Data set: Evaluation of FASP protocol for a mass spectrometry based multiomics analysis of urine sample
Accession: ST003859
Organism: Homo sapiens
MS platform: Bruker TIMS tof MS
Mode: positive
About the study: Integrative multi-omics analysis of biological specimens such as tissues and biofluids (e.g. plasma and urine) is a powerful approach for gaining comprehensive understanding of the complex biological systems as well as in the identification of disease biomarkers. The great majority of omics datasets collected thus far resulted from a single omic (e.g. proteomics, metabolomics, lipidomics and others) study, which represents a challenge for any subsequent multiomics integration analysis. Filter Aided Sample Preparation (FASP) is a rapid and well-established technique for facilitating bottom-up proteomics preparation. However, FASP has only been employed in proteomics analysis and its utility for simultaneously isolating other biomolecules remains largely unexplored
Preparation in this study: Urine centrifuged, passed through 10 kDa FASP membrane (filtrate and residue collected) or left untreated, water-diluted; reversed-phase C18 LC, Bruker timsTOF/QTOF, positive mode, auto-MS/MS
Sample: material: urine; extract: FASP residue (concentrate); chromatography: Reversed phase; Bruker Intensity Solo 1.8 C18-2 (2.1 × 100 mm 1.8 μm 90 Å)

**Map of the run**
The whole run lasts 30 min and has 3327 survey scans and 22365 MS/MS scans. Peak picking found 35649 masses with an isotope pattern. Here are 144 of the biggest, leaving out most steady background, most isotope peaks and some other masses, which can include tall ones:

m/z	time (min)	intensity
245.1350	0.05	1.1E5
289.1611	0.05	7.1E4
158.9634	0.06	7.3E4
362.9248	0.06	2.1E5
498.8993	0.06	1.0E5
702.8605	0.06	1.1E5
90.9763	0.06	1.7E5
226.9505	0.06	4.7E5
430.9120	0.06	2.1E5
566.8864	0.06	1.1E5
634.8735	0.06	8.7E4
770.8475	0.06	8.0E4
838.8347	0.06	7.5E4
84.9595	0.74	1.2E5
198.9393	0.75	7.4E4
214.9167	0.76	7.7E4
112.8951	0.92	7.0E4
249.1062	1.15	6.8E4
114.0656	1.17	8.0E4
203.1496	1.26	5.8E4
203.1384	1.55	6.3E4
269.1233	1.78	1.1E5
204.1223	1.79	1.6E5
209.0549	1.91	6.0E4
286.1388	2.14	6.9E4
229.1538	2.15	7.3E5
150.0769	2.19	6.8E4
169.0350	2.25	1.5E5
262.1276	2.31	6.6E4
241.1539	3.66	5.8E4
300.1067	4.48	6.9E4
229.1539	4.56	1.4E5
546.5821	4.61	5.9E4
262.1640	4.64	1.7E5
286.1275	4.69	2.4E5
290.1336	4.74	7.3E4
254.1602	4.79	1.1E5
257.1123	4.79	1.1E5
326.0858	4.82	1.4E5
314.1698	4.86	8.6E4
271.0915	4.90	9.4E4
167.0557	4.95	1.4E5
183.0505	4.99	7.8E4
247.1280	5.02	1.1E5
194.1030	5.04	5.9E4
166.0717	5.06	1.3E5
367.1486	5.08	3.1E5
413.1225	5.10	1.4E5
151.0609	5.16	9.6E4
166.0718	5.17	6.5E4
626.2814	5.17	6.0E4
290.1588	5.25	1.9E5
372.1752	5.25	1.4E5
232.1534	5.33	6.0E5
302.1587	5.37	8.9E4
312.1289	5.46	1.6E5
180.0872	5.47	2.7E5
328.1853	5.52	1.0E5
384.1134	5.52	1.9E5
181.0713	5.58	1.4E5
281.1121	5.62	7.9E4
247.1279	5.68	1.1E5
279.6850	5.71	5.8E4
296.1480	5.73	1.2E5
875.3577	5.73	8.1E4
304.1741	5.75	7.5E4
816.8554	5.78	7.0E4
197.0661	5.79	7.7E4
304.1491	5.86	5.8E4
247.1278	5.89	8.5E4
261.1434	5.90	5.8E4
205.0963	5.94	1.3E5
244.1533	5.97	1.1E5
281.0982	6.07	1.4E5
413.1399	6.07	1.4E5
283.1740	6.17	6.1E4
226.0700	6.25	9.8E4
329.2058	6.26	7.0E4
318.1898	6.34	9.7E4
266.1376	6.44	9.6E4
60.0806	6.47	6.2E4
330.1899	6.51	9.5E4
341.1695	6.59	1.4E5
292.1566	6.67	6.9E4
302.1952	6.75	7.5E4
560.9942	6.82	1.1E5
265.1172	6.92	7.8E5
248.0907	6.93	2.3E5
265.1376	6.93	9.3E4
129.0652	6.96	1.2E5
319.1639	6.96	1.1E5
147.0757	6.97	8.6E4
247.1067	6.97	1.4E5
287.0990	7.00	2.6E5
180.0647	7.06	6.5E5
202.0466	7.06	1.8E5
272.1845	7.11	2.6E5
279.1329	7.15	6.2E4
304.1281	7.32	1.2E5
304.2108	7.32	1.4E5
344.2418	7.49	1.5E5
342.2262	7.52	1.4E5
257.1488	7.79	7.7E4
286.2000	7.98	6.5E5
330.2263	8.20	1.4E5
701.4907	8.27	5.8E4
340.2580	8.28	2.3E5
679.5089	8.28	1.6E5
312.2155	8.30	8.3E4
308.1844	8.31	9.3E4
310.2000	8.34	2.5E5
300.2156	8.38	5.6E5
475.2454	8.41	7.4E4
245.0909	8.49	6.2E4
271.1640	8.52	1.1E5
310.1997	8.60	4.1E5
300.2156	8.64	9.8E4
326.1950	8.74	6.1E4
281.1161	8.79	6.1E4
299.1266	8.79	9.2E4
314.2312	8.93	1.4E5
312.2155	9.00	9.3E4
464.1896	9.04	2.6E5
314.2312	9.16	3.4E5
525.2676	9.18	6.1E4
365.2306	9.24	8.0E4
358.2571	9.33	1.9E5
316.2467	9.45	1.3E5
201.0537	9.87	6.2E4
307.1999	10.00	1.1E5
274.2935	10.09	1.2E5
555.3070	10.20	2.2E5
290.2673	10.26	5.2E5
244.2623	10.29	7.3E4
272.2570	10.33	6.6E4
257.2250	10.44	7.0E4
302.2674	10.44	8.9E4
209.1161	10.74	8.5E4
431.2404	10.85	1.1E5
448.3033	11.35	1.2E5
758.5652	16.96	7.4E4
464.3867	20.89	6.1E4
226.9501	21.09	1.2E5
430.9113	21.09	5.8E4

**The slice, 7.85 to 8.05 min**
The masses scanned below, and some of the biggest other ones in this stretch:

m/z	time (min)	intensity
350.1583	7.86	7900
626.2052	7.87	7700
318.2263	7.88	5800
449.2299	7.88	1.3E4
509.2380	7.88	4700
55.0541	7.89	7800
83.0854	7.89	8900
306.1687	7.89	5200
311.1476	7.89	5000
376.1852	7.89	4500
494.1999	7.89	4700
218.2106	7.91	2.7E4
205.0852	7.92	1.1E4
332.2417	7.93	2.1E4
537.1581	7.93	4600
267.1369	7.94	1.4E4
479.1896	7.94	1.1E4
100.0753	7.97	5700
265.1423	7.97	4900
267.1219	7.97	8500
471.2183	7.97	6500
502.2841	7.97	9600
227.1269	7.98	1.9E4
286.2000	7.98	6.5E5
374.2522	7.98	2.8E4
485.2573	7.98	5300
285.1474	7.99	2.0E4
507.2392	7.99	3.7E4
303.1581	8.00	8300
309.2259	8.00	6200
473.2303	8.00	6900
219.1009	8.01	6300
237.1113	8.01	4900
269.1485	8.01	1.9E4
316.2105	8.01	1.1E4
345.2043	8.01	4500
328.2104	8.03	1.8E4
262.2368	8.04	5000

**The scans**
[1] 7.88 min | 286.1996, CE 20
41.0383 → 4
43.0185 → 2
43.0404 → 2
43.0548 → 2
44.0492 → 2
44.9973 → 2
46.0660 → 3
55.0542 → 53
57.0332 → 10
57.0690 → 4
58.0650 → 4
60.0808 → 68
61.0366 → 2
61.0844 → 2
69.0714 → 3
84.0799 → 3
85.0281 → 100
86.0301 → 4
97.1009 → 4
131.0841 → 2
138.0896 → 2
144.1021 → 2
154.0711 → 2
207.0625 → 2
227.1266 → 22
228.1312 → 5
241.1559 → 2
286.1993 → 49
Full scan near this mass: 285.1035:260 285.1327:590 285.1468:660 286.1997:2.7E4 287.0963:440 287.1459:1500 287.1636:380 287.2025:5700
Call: Level 3: CAR 8:1 | C15H27NO4 | [M+H]+.
Assigned peaks: 286.1993 = C15H28NO4+ precursor; 227.1266 = C12H19O4+; 85.0281 = C4H5O2+; 60.0808 = C3H10N+; 57.0690 = C4H9+; 57.0332 = C3H5O+; 55.0542 = C4H7+; 41.0383 = C3H5+

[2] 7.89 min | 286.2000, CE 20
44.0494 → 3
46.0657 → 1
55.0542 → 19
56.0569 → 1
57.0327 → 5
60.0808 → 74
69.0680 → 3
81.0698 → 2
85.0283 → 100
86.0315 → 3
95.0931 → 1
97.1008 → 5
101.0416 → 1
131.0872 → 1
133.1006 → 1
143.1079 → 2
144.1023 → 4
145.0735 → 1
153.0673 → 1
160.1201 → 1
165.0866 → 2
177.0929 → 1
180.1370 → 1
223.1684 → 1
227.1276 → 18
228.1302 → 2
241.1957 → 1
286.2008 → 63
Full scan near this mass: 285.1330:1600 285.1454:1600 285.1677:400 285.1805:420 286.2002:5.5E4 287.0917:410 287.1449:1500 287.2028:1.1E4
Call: Level 3: CAR 8:1 | C15H27NO4 | [M+H]+.
Assigned peaks: 286.2008 = C15H28NO4+ precursor; 227.1276 = C12H19O4+; 144.1023 = C7H14NO2+; 97.1008 = C7H13+; 85.0283 = C4H5O2+; 60.0808 = C3H10N+; 57.0327 = C3H5O+; 55.0542 = C4H7+

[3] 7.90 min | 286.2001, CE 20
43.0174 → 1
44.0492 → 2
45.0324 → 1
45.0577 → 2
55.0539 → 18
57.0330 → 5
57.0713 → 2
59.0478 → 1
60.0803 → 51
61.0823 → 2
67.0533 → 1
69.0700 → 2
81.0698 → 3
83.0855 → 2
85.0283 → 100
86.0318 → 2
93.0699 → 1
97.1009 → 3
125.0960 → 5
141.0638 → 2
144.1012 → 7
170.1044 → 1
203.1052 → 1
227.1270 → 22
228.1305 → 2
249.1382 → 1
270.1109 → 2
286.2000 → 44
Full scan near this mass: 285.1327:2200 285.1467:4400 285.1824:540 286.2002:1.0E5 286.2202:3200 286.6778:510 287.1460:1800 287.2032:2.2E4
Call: CAR 8:1, C15H27NO4, [M+H]+; acylcarnitine by its class-specific fragments.
Assigned peaks: 286.2000 = C15H28NO4+ precursor; 227.1270 = C12H19O4+; 144.1012 = C7H14NO2+; 125.0960 = C8H13O+; 85.0283 = C4H5O2+; 60.0803 = C3H10N+; 57.0330 = C3H5O+; 55.0539 = C4H7+

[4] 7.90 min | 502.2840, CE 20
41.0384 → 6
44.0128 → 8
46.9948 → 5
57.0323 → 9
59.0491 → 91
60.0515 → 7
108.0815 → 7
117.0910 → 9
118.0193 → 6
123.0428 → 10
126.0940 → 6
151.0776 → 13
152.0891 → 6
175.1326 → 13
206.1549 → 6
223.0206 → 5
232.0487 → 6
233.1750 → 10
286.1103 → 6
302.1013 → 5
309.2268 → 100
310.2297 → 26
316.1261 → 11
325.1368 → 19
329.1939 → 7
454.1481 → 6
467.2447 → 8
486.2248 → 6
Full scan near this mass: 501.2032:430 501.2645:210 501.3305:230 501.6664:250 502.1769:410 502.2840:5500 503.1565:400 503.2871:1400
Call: By mass alone: 117.0910 C6H13O2+, 59.0491 C3H7O+, 41.0384 C3H5+. Formula: undetermined. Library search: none.

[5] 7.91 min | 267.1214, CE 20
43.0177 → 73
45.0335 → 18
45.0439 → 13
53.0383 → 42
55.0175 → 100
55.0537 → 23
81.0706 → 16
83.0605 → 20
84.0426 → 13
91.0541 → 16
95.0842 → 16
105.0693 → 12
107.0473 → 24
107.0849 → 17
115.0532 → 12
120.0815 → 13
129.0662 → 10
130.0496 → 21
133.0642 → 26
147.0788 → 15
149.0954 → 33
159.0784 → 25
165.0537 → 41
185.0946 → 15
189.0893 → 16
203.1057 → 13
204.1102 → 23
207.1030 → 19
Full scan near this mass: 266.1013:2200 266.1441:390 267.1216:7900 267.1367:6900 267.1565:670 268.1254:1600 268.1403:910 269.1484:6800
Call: By mass alone: 149.0954 C10H13O+, 130.0496 C5H8NO3+, 115.0532 C9H7+, 107.0849 C8H11+, 105.0693 C8H9+, 91.0541 C7H7+, 83.0605 C4H7N2+, 55.0537 C4H7+, 55.0175 C3H3O+, 53.0383 C4H5+, 45.0335 C2H5O+, 43.0177 C2H3O+. Possible markers: 91.0541 (benzyl or tropylium). Formula: undetermined. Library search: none. The spectrum may be mixed.

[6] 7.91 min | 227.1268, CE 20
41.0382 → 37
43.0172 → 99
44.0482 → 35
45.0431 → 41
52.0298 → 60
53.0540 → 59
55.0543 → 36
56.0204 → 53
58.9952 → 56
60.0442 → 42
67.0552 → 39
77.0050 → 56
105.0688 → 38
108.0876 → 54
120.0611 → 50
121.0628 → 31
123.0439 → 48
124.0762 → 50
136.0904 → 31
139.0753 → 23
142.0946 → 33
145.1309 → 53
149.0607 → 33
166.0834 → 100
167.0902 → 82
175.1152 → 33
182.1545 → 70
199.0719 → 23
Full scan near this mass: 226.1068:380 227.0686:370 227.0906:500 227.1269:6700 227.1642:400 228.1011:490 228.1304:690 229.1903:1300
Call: Appears at about the same time as scan 1, whose fragments include this mass, so it may be a piece formed before the scan. Going by this scan only: Best ion formula, uncertain: C12H19O4+. Much of the strong signal is not assigned to this ion.

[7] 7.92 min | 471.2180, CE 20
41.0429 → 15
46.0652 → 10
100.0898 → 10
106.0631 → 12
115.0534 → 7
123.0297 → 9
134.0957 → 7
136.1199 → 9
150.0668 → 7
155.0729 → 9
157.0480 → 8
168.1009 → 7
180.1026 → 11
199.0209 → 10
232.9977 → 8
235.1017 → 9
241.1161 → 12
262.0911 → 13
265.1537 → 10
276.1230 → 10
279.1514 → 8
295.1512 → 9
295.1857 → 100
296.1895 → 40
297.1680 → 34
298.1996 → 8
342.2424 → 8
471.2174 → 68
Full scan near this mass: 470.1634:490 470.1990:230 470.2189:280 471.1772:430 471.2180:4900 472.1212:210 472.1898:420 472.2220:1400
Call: Losses from the precursor: C6H8O6 to 295.1857. By mass alone: 134.0957 C9H12N+, 115.0534 C9H7+, 46.0652 C2H8N+. Formula: undetermined. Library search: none.

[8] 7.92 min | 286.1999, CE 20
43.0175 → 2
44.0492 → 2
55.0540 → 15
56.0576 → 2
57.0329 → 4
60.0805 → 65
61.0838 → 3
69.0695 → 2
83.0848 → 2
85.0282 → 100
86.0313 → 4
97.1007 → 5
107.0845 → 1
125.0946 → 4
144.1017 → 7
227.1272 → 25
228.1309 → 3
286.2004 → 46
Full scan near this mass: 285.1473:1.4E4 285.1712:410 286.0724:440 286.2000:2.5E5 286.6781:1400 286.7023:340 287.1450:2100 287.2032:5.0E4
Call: acylcarnitine; CAR 8:1; C15H27NO4; [M+H]+.
Assigned peaks: 286.2004 = C15H28NO4+ precursor; 227.1272 = C12H19O4+; 144.1017 = C7H14NO2+; 97.1007 = C7H13+; 85.0282 = C4H5O2+; 60.0805 = C3H10N+; 57.0329 = C3H5O+; 55.0540 = C4H7+

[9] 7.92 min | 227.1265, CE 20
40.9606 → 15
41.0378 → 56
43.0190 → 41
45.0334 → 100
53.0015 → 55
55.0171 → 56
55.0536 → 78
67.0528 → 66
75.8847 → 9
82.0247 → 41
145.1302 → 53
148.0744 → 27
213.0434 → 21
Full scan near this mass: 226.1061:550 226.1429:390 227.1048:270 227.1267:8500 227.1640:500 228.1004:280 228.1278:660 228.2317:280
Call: Comes out with scan 1, which has this ion among its fragments, so it may be a piece broken off in the ion source. From this scan alone: Best ion formula, uncertain: C12H19O4+. Possibly formed in the source. (p = 0.84).
Assigned peaks: 55.0536 = C4H7+; 55.0171 = C3H3O+; 53.0015 = C3HO+; 45.0334 = C2H5O+; 41.0378 = C3H5+

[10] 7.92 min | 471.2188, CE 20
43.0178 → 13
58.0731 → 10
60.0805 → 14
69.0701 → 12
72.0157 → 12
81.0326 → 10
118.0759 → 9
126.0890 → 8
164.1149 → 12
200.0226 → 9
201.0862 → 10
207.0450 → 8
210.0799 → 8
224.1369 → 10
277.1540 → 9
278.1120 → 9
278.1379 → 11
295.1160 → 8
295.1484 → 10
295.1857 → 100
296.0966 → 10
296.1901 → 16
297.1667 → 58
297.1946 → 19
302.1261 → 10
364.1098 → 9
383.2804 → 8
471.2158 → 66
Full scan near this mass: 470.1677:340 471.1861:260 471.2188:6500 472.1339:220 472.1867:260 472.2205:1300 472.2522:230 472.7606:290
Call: By mass alone: 69.0701 C5H9+, 60.0805 C3H10N+, 43.0178 C2H3O+. Formula: undetermined. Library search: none.

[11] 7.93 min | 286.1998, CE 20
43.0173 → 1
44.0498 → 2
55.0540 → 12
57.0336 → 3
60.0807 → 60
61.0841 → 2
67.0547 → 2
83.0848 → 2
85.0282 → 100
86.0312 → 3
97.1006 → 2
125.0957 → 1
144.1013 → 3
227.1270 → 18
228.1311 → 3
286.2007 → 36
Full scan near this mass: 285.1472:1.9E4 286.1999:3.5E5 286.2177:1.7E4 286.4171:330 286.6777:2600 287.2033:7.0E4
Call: [M+H]+ of CAR 8:1, C15H27NO4 (rule-based lipid annotation).
Assigned peaks: 286.2007 = C15H28NO4+ precursor; 227.1270 = C12H19O4+; 85.0282 = C4H5O2+; 60.0807 = C3H10N+; 55.0540 = C4H7+

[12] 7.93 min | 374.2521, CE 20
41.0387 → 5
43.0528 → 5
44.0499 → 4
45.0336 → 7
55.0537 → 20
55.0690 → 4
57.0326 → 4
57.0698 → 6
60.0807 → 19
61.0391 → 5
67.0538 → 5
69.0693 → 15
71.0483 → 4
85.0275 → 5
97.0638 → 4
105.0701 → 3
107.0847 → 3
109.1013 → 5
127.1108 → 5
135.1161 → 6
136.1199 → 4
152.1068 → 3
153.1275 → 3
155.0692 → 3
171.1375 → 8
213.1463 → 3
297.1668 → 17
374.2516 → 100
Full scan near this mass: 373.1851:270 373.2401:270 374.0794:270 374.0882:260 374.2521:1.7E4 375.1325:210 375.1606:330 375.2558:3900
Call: Best ion formula, uncertain: C19H36NO6+. (p = 0.57).
Assigned peaks: 374.2516 = C19H36NO6+ precursor; 171.1375 = C10H19O2+; 155.0692 = C8H11O3+; 153.1275 = C10H17O+; 152.1068 = C9H14NO+; 135.1161 = C10H15+; 127.1108 = C8H15O+; 109.1013 = C8H13+; 107.0847 = C8H11+; 105.0701 = C8H9+; 97.0638 = C6H9O+; 85.0275 = C4H5O2+; 71.0483 = C4H7O+; 69.0693 = C5H9+; 67.0538 = C5H7+; 60.0807 = C3H10N+; 57.0698 = C4H9+; 57.0326 = C3H5O+; 55.0537 = C4H7+; 45.0336 = C2H5O+; 44.0499 = C2H6N+; 41.0387 = C3H5+

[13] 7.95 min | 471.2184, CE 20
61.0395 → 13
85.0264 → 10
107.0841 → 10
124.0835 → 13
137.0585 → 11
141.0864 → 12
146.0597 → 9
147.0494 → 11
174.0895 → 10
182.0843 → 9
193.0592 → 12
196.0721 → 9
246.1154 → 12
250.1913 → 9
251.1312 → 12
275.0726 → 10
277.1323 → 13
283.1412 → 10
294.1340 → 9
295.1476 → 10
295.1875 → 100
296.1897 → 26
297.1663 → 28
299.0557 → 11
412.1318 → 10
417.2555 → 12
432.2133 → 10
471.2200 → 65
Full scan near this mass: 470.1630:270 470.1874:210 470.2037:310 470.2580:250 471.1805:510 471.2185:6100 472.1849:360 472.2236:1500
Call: Losses from the precursor: C6H8O6 to 295.1875. Formula: undetermined. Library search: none.

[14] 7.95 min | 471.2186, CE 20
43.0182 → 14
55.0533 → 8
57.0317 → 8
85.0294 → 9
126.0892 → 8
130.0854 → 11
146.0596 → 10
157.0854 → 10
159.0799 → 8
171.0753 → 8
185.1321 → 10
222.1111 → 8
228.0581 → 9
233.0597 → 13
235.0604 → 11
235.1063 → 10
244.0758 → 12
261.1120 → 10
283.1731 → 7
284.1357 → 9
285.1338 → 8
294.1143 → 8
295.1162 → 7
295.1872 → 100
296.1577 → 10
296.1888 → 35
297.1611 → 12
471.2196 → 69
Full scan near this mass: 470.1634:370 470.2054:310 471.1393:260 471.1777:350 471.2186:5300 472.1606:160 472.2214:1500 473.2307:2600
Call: Losses from the precursor: C6H8O6 to 295.1872. By mass alone: 171.0753 C7H11N2O3+, 157.0854 C8H13O3+, 130.0854 C6H12NO2+, 43.0182 C2H3O+. Formula: undetermined. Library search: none.

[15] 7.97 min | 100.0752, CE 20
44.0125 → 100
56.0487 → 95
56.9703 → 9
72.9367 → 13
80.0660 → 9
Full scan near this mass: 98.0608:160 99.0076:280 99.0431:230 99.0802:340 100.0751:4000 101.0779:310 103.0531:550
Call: Ion formula C5H10NO+; adduct and structure open. (p = 0.97).
Assigned peaks: 56.0487 = C3H6N+; 44.0125 = CH2NO+

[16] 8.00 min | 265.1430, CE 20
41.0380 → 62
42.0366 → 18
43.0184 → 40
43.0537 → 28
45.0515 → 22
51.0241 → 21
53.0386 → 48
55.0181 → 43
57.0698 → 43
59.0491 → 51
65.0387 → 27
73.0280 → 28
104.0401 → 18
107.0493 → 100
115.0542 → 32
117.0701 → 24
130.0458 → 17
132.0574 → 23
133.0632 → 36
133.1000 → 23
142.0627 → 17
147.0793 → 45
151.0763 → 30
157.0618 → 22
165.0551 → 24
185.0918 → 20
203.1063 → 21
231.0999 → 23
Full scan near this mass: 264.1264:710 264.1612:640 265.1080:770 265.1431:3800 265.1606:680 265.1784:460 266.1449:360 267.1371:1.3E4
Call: Likely formula C15H20O4 ([M+H]+, ion C15H21O4+). A better scan would help confirm this. (p = 0.88).
Assigned peaks: 231.0999 = C14H15O3+; 203.1063 = C13H15O2+; 147.0793 = C10H11O+; 133.1000 = C10H13+; 132.0574 = C9H8O+•; 117.0701 = C9H9+; 115.0542 = C9H7+; 107.0493 = C7H7O+; 73.0280 = C3H5O2+; 65.0387 = C5H5+; 59.0491 = C3H7O+; 57.0698 = C4H9+; 55.0181 = C3H3O+; 53.0386 = C4H5+; 43.0537 = C3H7+; 43.0184 = C2H3O+; 41.0380 = C3H5+

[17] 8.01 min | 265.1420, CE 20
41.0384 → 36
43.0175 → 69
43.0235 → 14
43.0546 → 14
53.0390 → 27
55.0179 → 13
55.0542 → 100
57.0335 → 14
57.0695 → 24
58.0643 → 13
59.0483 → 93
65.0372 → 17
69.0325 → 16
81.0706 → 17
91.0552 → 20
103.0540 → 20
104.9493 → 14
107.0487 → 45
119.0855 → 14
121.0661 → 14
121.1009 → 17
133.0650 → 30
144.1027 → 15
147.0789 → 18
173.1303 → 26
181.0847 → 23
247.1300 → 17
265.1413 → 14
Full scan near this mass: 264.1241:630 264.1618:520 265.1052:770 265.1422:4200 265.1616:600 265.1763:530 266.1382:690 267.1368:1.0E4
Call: Likely formula C15H20O4 ([M+H]+, ion C15H21O4+). (p = 0.95).
Assigned peaks: 265.1413 = C15H21O4+ precursor; 181.0847 = C10H13O3+; 147.0789 = C10H11O+; 133.0650 = C9H9O+; 121.1009 = C9H13+; 119.0855 = C9H11+; 107.0487 = C7H7O+; 103.0540 = C8H7+; 69.0325 = C4H5O+; 59.0483 = C3H7O+; 57.0695 = C4H9+; 57.0335 = C3H5O+; 55.0542 = C4H7+; 55.0179 = C3H3O+; 53.0390 = C4H5+; 43.0546 = C3H7+; 43.0175 = C2H3O+; 41.0384 = C3H5+

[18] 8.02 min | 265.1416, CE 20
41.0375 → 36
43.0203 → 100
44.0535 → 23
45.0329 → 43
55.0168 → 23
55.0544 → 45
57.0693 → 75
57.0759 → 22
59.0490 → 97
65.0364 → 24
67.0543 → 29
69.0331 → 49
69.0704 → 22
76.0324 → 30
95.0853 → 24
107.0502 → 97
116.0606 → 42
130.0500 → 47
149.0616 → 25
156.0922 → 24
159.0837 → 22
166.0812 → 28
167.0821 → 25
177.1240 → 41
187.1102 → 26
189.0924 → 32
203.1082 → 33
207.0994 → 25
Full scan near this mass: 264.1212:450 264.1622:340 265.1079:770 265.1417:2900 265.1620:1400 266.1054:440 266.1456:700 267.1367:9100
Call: Ion formula C15H21O4+; adduct and structure open. A better scan would help confirm this. The spectrum may be mixed.

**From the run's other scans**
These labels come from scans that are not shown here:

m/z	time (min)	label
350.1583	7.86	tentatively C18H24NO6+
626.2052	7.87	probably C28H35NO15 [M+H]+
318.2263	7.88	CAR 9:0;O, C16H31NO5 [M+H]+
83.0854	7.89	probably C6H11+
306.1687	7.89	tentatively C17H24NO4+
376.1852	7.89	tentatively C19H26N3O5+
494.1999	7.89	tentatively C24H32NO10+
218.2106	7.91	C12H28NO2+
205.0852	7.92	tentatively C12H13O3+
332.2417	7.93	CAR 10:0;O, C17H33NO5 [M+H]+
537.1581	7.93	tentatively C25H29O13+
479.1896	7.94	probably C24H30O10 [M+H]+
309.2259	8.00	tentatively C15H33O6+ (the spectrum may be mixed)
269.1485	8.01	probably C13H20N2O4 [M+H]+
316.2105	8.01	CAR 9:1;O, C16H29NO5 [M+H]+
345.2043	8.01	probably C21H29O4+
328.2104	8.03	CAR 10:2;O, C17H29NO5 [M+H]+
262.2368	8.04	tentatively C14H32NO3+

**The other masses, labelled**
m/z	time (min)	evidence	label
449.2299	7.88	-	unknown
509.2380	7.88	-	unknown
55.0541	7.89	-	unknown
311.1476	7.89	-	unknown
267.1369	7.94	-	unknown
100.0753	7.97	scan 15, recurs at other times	C5H10NO+ (perhaps background, or a peak's tail)
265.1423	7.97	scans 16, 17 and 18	probably C15H20O4 [M+H]+
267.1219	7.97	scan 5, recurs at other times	unknown (perhaps background, or a peak's tail)
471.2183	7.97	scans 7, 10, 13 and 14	unknown
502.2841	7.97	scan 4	unknown
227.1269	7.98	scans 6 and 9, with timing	C12H19O4+, probably an in-source fragment of the molecule that gives 286.2000 (CAR 8:1)
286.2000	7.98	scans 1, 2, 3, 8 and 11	CAR 8:1, C15H27NO4 [M+H]+
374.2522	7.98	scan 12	tentatively C19H36NO6+
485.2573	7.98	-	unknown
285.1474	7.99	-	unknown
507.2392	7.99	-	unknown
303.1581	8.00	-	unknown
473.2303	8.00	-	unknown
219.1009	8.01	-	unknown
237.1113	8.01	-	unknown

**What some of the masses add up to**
- At 7.98 min, 2 masses probably come from one molecule, CAR 8:1 (C15H27NO4): 286.2000 [M+H]+ and 227.1269 fragment.